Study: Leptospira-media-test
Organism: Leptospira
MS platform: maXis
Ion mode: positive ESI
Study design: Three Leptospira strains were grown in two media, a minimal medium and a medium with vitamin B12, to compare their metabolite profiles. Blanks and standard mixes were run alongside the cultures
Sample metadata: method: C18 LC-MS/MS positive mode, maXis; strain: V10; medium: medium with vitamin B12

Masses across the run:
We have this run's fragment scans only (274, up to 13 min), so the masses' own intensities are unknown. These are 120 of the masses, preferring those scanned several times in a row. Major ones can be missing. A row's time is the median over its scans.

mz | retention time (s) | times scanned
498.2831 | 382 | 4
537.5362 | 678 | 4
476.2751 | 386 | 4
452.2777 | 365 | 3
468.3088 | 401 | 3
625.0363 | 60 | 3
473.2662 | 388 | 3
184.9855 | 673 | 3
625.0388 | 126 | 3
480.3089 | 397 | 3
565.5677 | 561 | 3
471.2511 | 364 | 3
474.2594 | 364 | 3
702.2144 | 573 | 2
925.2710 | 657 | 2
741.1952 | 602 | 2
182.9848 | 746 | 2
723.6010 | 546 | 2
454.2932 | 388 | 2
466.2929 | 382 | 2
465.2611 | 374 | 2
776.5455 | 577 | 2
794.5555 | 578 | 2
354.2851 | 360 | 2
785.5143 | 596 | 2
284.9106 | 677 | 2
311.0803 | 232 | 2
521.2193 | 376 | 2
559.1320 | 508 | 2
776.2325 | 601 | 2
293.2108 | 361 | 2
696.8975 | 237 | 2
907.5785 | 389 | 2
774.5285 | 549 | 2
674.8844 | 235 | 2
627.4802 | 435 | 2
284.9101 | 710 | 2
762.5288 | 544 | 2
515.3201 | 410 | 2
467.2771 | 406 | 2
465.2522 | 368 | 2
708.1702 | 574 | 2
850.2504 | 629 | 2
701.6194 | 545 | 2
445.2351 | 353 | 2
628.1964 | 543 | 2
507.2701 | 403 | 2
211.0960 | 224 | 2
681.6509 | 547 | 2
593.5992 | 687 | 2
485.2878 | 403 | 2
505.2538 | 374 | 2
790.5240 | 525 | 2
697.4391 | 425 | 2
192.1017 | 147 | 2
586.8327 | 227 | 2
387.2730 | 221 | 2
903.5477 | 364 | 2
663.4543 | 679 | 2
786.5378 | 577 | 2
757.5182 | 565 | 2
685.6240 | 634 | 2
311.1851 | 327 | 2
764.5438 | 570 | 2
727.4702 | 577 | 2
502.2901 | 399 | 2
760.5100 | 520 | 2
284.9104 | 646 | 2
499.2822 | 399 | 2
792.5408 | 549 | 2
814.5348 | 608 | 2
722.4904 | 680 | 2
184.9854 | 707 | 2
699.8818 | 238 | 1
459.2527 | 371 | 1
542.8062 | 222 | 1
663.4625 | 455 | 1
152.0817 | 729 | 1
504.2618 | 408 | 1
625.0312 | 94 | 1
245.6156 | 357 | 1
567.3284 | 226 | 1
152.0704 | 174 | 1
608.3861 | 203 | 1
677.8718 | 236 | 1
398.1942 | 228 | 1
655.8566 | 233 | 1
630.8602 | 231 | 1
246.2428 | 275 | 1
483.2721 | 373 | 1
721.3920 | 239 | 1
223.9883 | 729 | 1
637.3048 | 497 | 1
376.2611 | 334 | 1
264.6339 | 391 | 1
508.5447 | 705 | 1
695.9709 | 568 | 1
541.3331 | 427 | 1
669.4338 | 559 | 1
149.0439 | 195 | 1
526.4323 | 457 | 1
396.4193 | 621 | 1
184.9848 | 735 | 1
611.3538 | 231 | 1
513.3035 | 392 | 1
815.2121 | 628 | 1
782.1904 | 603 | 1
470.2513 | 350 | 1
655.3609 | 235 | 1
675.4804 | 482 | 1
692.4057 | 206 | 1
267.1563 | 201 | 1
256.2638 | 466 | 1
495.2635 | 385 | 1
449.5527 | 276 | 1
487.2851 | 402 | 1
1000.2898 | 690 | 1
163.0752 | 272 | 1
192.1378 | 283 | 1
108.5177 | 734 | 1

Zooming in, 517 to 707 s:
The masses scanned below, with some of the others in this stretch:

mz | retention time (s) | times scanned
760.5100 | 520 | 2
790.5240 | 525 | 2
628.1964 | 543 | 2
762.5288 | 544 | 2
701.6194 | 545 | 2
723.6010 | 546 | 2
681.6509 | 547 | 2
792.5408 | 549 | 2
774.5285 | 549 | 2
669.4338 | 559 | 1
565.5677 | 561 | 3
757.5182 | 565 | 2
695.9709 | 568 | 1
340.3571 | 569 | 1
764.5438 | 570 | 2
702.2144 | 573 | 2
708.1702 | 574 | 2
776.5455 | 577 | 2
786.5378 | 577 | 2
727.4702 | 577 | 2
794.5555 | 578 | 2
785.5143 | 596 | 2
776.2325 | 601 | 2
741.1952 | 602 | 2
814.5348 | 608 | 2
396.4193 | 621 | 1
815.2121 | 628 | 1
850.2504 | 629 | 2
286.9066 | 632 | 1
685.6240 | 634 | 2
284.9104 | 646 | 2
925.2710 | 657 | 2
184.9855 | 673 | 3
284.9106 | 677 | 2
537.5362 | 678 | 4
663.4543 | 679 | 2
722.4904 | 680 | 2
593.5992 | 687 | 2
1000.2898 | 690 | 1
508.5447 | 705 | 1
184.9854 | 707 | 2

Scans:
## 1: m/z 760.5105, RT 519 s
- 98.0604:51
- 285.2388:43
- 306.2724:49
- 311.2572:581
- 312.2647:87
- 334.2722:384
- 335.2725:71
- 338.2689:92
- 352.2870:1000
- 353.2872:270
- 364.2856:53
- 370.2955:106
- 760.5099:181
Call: [M+H]+ of C40H74NO10P; a weak lead is CCCCCCC=CCCCCCCCC(=O)OCC(O)COP(=O)(O)OCC(NC(=O)CCCCCCCC=CCCCCCCCC)C(=O)O or something close to it.
Annotated peaks:
  760.5099 C40H75NO10P+ (precursor)
  370.2955 C21H40NO4+
  364.2856 C22H38NO3+
  338.2689 C20H36NO3+
  334.2722 C21H36NO2+
  311.2572 C19H35O3+
  98.0604 C5H8NO+

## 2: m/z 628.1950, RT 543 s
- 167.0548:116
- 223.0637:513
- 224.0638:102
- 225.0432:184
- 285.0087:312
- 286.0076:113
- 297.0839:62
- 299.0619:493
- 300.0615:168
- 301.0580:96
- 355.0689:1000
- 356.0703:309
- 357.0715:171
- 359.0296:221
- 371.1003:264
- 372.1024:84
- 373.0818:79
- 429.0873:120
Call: Likely siloxane background ion.

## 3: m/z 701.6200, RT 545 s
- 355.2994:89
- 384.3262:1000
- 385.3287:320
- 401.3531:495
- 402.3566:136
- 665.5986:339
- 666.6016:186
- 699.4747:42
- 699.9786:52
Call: Tentative composition C44H81N2O4+. Class: Fatty Acyls.
Structure candidates for C44H80N2O4 [M+H]+, most likely first:
  CCCCCCC(O)CCCCCCCCCCC(=O)NCc1cccc(CNC(=O)CCCCCCCCCCC(O)CCCCCC)c1 0.28
  CCCCCCC(O)CCCCCCCCCCC(=O)NCc1ccc(CNC(=O)CCCCCCCCCCC(O)CCCCCC)cc1 0.17
  CCCCCCCC(O)CCCCCCCCCC(=O)NCc1cccc(CNC(=O)CCCCCCCCCC(O)CCCCCCC)c1 0.03
  something else 0.52
Annotated peaks:
  666.6016 C44H78N2O2+•
  665.5986 C44H77N2O2+ loss of 2 H2O
  401.3531 C26H45N2O+
  384.3262 C26H42NO+
  355.2994 C25H39O+

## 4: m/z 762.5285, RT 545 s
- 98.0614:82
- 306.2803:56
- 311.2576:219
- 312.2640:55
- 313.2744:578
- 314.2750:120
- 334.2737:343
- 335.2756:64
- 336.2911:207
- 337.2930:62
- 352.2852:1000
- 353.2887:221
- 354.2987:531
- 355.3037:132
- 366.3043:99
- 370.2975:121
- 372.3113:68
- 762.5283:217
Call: [M+H]+ of C40H76NO10P; a weak lead is CCCCCCCCC=CCCCCCCCC(=O)NC(COP(=O)(O)OCC(O)COC(=O)CCCCCCCCCCCCCCC)C(=O)O or something close to it.
Annotated peaks:
  762.5283 C40H77NO10P+ (precursor)
  372.3113 C21H42NO4+
  354.2987 C21H40NO3+
  352.2852 C21H38NO3+
  336.2911 C21H38NO2+
  334.2737 C21H36NO2+
  313.2744 C19H37O3+
  311.2576 C19H35O3+
  306.2803 C20H36NO+

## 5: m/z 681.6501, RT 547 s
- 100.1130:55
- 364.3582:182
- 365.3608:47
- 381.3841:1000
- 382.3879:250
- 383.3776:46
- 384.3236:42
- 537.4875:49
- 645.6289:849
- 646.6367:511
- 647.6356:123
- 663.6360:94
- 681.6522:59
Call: [M+H]+ of C42H84N2O4; a weak lead is CCCCCCC(O)CCCCCCCCCCC(=O)NCCCCCCNC(=O)CCCCCCCCCCC(O)CCCCCC or something close to it.
Annotated peaks:
  681.6522 C42H85N2O4+ (precursor)
  663.6360 C42H83N2O3+ loss of H2O
  645.6289 C42H81N2O2+ loss of 2 H2O
  537.4875 C34H65O4+ loss of C8H20N2
  381.3841 C24H49N2O+
  364.3582 C24H46NO+

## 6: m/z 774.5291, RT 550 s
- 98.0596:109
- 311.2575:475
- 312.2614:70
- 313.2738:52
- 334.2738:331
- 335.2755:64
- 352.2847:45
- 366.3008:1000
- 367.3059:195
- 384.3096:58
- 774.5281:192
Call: [M+H]+ of C41H76NO10P; probably CCCCCCC=CCCCCCCCC(=O)OCC(O)COP(=O)(O)OCC(NC(=O)CCCCCCCC=CCCCCCCCCC)C(=O)O or a near isomer.
Annotated peaks:
  384.3096 C22H42NO4+
  366.3008 C22H40NO3+
  352.2847 C21H38NO3+
  334.2738 C21H36NO2+
  313.2738 C19H37O3+
  311.2575 C19H35O3+
  98.0596 C5H8NO+

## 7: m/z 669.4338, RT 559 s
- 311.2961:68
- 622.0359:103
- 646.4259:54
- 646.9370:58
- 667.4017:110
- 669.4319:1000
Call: Tentative composition C40H61O8+. A better scan would help confirm this.

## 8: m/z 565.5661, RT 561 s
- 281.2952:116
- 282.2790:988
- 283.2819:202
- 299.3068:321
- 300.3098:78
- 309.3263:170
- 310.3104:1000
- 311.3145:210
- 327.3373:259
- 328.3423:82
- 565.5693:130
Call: [M+H]+ of C36H72N2O2; probably N-[2-(hexadecanoylamino)ethyl]octadecanamide, CCCCCCCCCCCCCCCCCC(=O)NCCNC(=O)CCCCCCCCCCCCCCC or a near isomer.
Annotated peaks:
  565.5693 C36H73N2O2+ (precursor)
  327.3373 C20H43N2O+
  310.3104 C20H40NO+
  309.3263 C20H41N2+
  299.3068 C18H39N2O+
  282.2790 C18H36NO+
  281.2952 C18H37N2+

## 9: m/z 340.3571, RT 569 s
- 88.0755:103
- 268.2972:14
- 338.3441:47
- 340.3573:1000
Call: Tentative composition C22H46NO+.
Structure candidates for C22H45NO [M+H]+, most likely first:
  Docosanamide, CCCCCCCCCCCCCCCCCCCCCC(N)=O 0.14
  4-octadecylmorpholine, CCCCCCCCCCCCCCCCCCN1CCOCC1 0.03
  something else 0.83
Annotated peaks:
  340.3573 C22H46NO+ (precursor)
  88.0755 C4H10NO+

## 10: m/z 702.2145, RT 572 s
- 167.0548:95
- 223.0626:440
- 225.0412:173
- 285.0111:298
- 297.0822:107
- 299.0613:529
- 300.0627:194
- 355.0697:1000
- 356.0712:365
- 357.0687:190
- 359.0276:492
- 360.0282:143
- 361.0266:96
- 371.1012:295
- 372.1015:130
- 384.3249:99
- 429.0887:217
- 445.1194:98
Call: Likely siloxane background ion.

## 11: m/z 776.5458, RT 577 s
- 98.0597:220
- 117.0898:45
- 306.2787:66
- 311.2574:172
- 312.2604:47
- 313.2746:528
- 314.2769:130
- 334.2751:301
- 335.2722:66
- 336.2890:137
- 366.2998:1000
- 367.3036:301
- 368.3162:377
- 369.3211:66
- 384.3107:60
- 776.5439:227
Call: [M+H]+ of C41H78NO10P; a weak lead is CCCCCCCCCC=CCCCCCCCC(=O)NC(COP(=O)(O)OCC(O)COC(=O)CCCCCCCCCCCCCCC)C(=O)O or something close to it.
Annotated peaks:
  776.5439 C41H79NO10P+ (precursor)
  384.3107 C22H42NO4+
  368.3162 C22H42NO3+
  366.2998 C22H40NO3+
  336.2890 C21H38NO2+
  334.2751 C21H36NO2+
  313.2746 C19H37O3+
  311.2574 C19H35O3+
  306.2787 C20H36NO+
  98.0597 C5H8NO+

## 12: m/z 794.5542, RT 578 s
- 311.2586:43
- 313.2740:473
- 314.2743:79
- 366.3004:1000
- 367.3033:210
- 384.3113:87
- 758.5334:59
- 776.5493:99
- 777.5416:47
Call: Tentative composition C41H81NO11P+. Another ion of the same compound would help confirm this.
Annotated peaks:
  758.5334 C41H77NO9P+ loss of 2 H2O
  384.3113 C22H42NO4+
  366.3004 C22H40NO3+
  313.2740 C19H37O3+
  311.2586 C19H35O3+

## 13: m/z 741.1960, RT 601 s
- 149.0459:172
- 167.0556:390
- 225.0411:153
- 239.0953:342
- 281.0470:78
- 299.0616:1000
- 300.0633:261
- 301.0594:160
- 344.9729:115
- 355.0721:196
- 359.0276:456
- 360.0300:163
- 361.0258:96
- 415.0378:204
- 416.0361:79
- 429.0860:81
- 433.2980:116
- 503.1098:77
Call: Likely siloxane background ion.

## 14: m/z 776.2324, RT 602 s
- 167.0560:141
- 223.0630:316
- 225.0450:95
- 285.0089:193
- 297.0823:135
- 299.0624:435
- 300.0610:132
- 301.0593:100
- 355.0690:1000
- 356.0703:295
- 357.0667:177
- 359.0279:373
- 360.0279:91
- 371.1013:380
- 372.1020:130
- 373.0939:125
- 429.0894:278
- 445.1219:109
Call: Likely siloxane background ion.

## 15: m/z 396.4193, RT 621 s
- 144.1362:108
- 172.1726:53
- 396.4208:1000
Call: Tentative composition C26H54NO+. A better scan would help confirm this.

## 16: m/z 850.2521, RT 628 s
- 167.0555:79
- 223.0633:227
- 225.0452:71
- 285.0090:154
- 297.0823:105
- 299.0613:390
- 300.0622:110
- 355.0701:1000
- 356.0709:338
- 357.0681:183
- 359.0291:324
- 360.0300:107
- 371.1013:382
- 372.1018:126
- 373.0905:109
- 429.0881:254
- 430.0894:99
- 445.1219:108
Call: Likely siloxane background ion.

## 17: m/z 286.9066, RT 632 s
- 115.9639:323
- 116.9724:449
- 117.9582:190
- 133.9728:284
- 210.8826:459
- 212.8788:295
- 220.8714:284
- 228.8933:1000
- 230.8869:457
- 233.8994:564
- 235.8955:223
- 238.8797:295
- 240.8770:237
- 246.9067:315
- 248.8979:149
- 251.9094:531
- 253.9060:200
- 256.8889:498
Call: Likely inorganic or metal-containing ion.

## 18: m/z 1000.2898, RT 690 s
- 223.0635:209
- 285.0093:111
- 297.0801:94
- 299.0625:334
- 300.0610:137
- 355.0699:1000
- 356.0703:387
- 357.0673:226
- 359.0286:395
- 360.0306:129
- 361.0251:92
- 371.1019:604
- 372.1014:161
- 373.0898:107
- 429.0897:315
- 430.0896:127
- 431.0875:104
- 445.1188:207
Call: Likely siloxane background ion.

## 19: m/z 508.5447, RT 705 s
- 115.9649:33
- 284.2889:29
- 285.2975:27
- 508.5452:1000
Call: Tentative composition C34H70NO+.

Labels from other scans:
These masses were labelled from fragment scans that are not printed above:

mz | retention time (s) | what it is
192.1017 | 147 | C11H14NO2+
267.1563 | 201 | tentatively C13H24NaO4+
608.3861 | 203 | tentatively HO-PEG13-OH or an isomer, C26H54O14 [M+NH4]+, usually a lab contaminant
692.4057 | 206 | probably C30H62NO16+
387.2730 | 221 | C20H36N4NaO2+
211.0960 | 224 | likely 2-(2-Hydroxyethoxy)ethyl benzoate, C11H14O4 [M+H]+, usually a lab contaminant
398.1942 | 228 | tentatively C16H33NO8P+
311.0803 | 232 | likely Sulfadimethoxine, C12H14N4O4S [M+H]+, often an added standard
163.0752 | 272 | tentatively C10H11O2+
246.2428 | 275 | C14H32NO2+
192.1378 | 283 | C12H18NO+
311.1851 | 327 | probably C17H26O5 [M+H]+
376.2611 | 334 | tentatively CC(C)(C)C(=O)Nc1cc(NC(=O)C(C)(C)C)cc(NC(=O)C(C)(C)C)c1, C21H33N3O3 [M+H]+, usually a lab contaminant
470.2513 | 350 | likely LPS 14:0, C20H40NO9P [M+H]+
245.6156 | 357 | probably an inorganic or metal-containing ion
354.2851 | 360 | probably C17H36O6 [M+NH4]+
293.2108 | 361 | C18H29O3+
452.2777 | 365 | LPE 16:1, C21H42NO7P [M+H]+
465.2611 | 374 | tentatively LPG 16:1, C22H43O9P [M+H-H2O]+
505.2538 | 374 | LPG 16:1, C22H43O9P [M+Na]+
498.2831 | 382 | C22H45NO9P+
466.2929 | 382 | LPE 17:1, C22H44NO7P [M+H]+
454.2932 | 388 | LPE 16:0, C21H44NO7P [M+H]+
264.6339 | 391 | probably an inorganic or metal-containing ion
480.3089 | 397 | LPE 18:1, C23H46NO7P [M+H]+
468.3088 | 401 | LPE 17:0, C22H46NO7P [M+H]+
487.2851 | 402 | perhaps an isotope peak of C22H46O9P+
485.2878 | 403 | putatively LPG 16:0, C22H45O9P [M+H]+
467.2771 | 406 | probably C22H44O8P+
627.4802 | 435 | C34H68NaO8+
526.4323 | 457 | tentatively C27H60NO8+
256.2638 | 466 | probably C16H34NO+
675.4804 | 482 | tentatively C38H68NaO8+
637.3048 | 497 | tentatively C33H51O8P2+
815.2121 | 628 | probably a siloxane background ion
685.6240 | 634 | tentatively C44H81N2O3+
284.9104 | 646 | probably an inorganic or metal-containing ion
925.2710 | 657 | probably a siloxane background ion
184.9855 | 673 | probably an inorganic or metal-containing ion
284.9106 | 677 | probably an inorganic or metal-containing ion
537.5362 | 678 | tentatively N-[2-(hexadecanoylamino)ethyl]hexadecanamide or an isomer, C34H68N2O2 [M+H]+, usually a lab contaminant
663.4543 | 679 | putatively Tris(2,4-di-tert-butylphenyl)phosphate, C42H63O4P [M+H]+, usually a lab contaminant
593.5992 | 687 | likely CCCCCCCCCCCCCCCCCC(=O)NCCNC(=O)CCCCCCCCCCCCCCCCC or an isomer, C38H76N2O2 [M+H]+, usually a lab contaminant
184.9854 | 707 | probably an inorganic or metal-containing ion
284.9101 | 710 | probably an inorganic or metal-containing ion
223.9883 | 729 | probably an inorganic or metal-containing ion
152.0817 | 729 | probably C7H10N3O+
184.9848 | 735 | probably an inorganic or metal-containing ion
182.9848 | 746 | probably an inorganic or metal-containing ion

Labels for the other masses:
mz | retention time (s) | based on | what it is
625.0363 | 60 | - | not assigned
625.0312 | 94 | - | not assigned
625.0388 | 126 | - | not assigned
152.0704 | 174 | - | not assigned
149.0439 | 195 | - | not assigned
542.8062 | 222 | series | probably a PEG-type polymer or detergent, in a series with steps of C2H4O
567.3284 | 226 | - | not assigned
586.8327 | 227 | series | probably a PEG-type polymer or detergent, in a series with steps of C2H4O
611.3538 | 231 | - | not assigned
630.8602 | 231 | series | probably a PEG-type polymer or detergent, in a series with steps of C2H4O
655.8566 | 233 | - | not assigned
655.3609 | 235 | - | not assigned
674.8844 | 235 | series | probably a PEG-type polymer or detergent, in a series with steps of C2H4O
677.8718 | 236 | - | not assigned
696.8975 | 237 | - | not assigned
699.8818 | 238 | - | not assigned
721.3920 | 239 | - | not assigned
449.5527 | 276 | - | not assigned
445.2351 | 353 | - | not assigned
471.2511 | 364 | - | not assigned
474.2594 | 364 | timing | probably [M+Na]+ of the molecule that gives 452.2777 (LPE 16:1)
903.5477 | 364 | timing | probably [2M+H]+ of the molecule that gives 452.2777 (LPE 16:1)
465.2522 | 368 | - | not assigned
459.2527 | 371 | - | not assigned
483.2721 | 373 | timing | probably [M+H]+ of the molecule that gives 505.2538 (LPG 16:1)
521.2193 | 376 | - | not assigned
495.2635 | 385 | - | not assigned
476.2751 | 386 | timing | probably [M+Na]+ of the molecule that gives 454.2932 (LPE 16:0)
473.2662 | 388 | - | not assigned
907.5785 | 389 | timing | probably [2M+H]+ of the molecule that gives 454.2932 (LPE 16:0)
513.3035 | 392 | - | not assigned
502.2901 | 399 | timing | probably [M+Na]+ of the molecule that gives 480.3089 (LPE 18:1)
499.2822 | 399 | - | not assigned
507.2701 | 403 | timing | probably [M+Na]+ of the molecule that gives 485.2878 (putatively LPG 16:0)
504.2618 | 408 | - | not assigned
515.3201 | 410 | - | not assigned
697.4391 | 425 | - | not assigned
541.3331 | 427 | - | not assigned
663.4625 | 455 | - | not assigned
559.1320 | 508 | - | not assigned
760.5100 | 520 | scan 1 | tentatively CCCCCCC=CCCCCCCCC(=O)OCC(O)COP(=O)(O)OCC(NC(=O)CCCCCCCC=CCCCCCCCC)C(=O)O or an isomer, C40H74NO10P [M+H]+
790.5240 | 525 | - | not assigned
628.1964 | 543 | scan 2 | probably a siloxane background ion
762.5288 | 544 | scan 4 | tentatively CCCCCCCCC=CCCCCCCCC(=O)NC(COP(=O)(O)OCC(O)COC(=O)CCCCCCCCCCCCCCC)C(=O)O or an isomer, C40H76NO10P [M+H]+
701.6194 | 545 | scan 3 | tentatively C44H81N2O4+
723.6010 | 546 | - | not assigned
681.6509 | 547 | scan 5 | tentatively CCCCCCC(O)CCCCCCCCCCC(=O)NCCCCCCNC(=O)CCCCCCCCCCC(O)CCCCCC or an isomer, C42H84N2O4 [M+H]+, usually a lab contaminant
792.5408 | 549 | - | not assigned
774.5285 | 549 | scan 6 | likely CCCCCCC=CCCCCCCCC(=O)OCC(O)COP(=O)(O)OCC(NC(=O)CCCCCCCC=CCCCCCCCCC)C(=O)O or an isomer, C41H76NO10P [M+H]+
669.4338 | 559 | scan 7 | tentatively C40H61O8+
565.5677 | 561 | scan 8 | likely N-[2-(hexadecanoylamino)ethyl]octadecanamide or an isomer, C36H72N2O2 [M+H]+, usually a lab contaminant
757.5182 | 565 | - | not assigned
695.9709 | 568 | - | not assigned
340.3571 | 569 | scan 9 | tentatively C22H46NO+
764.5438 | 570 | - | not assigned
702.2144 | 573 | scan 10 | probably a siloxane background ion
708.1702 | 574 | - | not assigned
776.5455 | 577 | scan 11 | tentatively CCCCCCCCCC=CCCCCCCCC(=O)NC(COP(=O)(O)OCC(O)COC(=O)CCCCCCCCCCCCCCC)C(=O)O or an isomer, C41H78NO10P [M+H]+
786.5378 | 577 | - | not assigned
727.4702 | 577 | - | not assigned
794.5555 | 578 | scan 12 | tentatively C41H81NO11P+
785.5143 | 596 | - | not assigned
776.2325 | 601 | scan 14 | probably a siloxane background ion
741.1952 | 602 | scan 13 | probably a siloxane background ion
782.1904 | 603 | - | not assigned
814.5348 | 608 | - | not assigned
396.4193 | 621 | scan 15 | tentatively C26H54NO+
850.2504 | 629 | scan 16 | probably a siloxane background ion
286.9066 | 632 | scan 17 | probably an inorganic or metal-containing ion
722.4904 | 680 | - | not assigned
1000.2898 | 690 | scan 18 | probably a siloxane background ion
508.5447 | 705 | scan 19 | tentatively C34H70NO+
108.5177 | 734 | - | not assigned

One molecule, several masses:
- At 365 s, 3 masses probably come from one molecule, LPE 16:1 (C21H42NO7P): 452.2777 [M+H]+, 474.2594 [M+Na]+ and 903.5477 [2M+H]+.
- At 374 s, 2 masses probably come from one molecule, LPG 16:1 (C22H43O9P): 505.2538 [M+Na]+ and 483.2721 [M+H]+.
- At 388 s, 3 masses probably come from one molecule, LPE 16:0 (C21H44NO7P): 454.2932 [M+H]+, 476.2751 [M+Na]+ and 907.5785 [2M+H]+.
- At 397 s, 2 masses probably come from one molecule, LPE 18:1 (C23H46NO7P): 480.3089 [M+H]+ and 502.2901 [M+Na]+.
- At 403 s, 2 masses probably come from one molecule, putatively LPG 16:0 (C22H45O9P): 485.2878 [M+H]+ and 507.2701 [M+Na]+.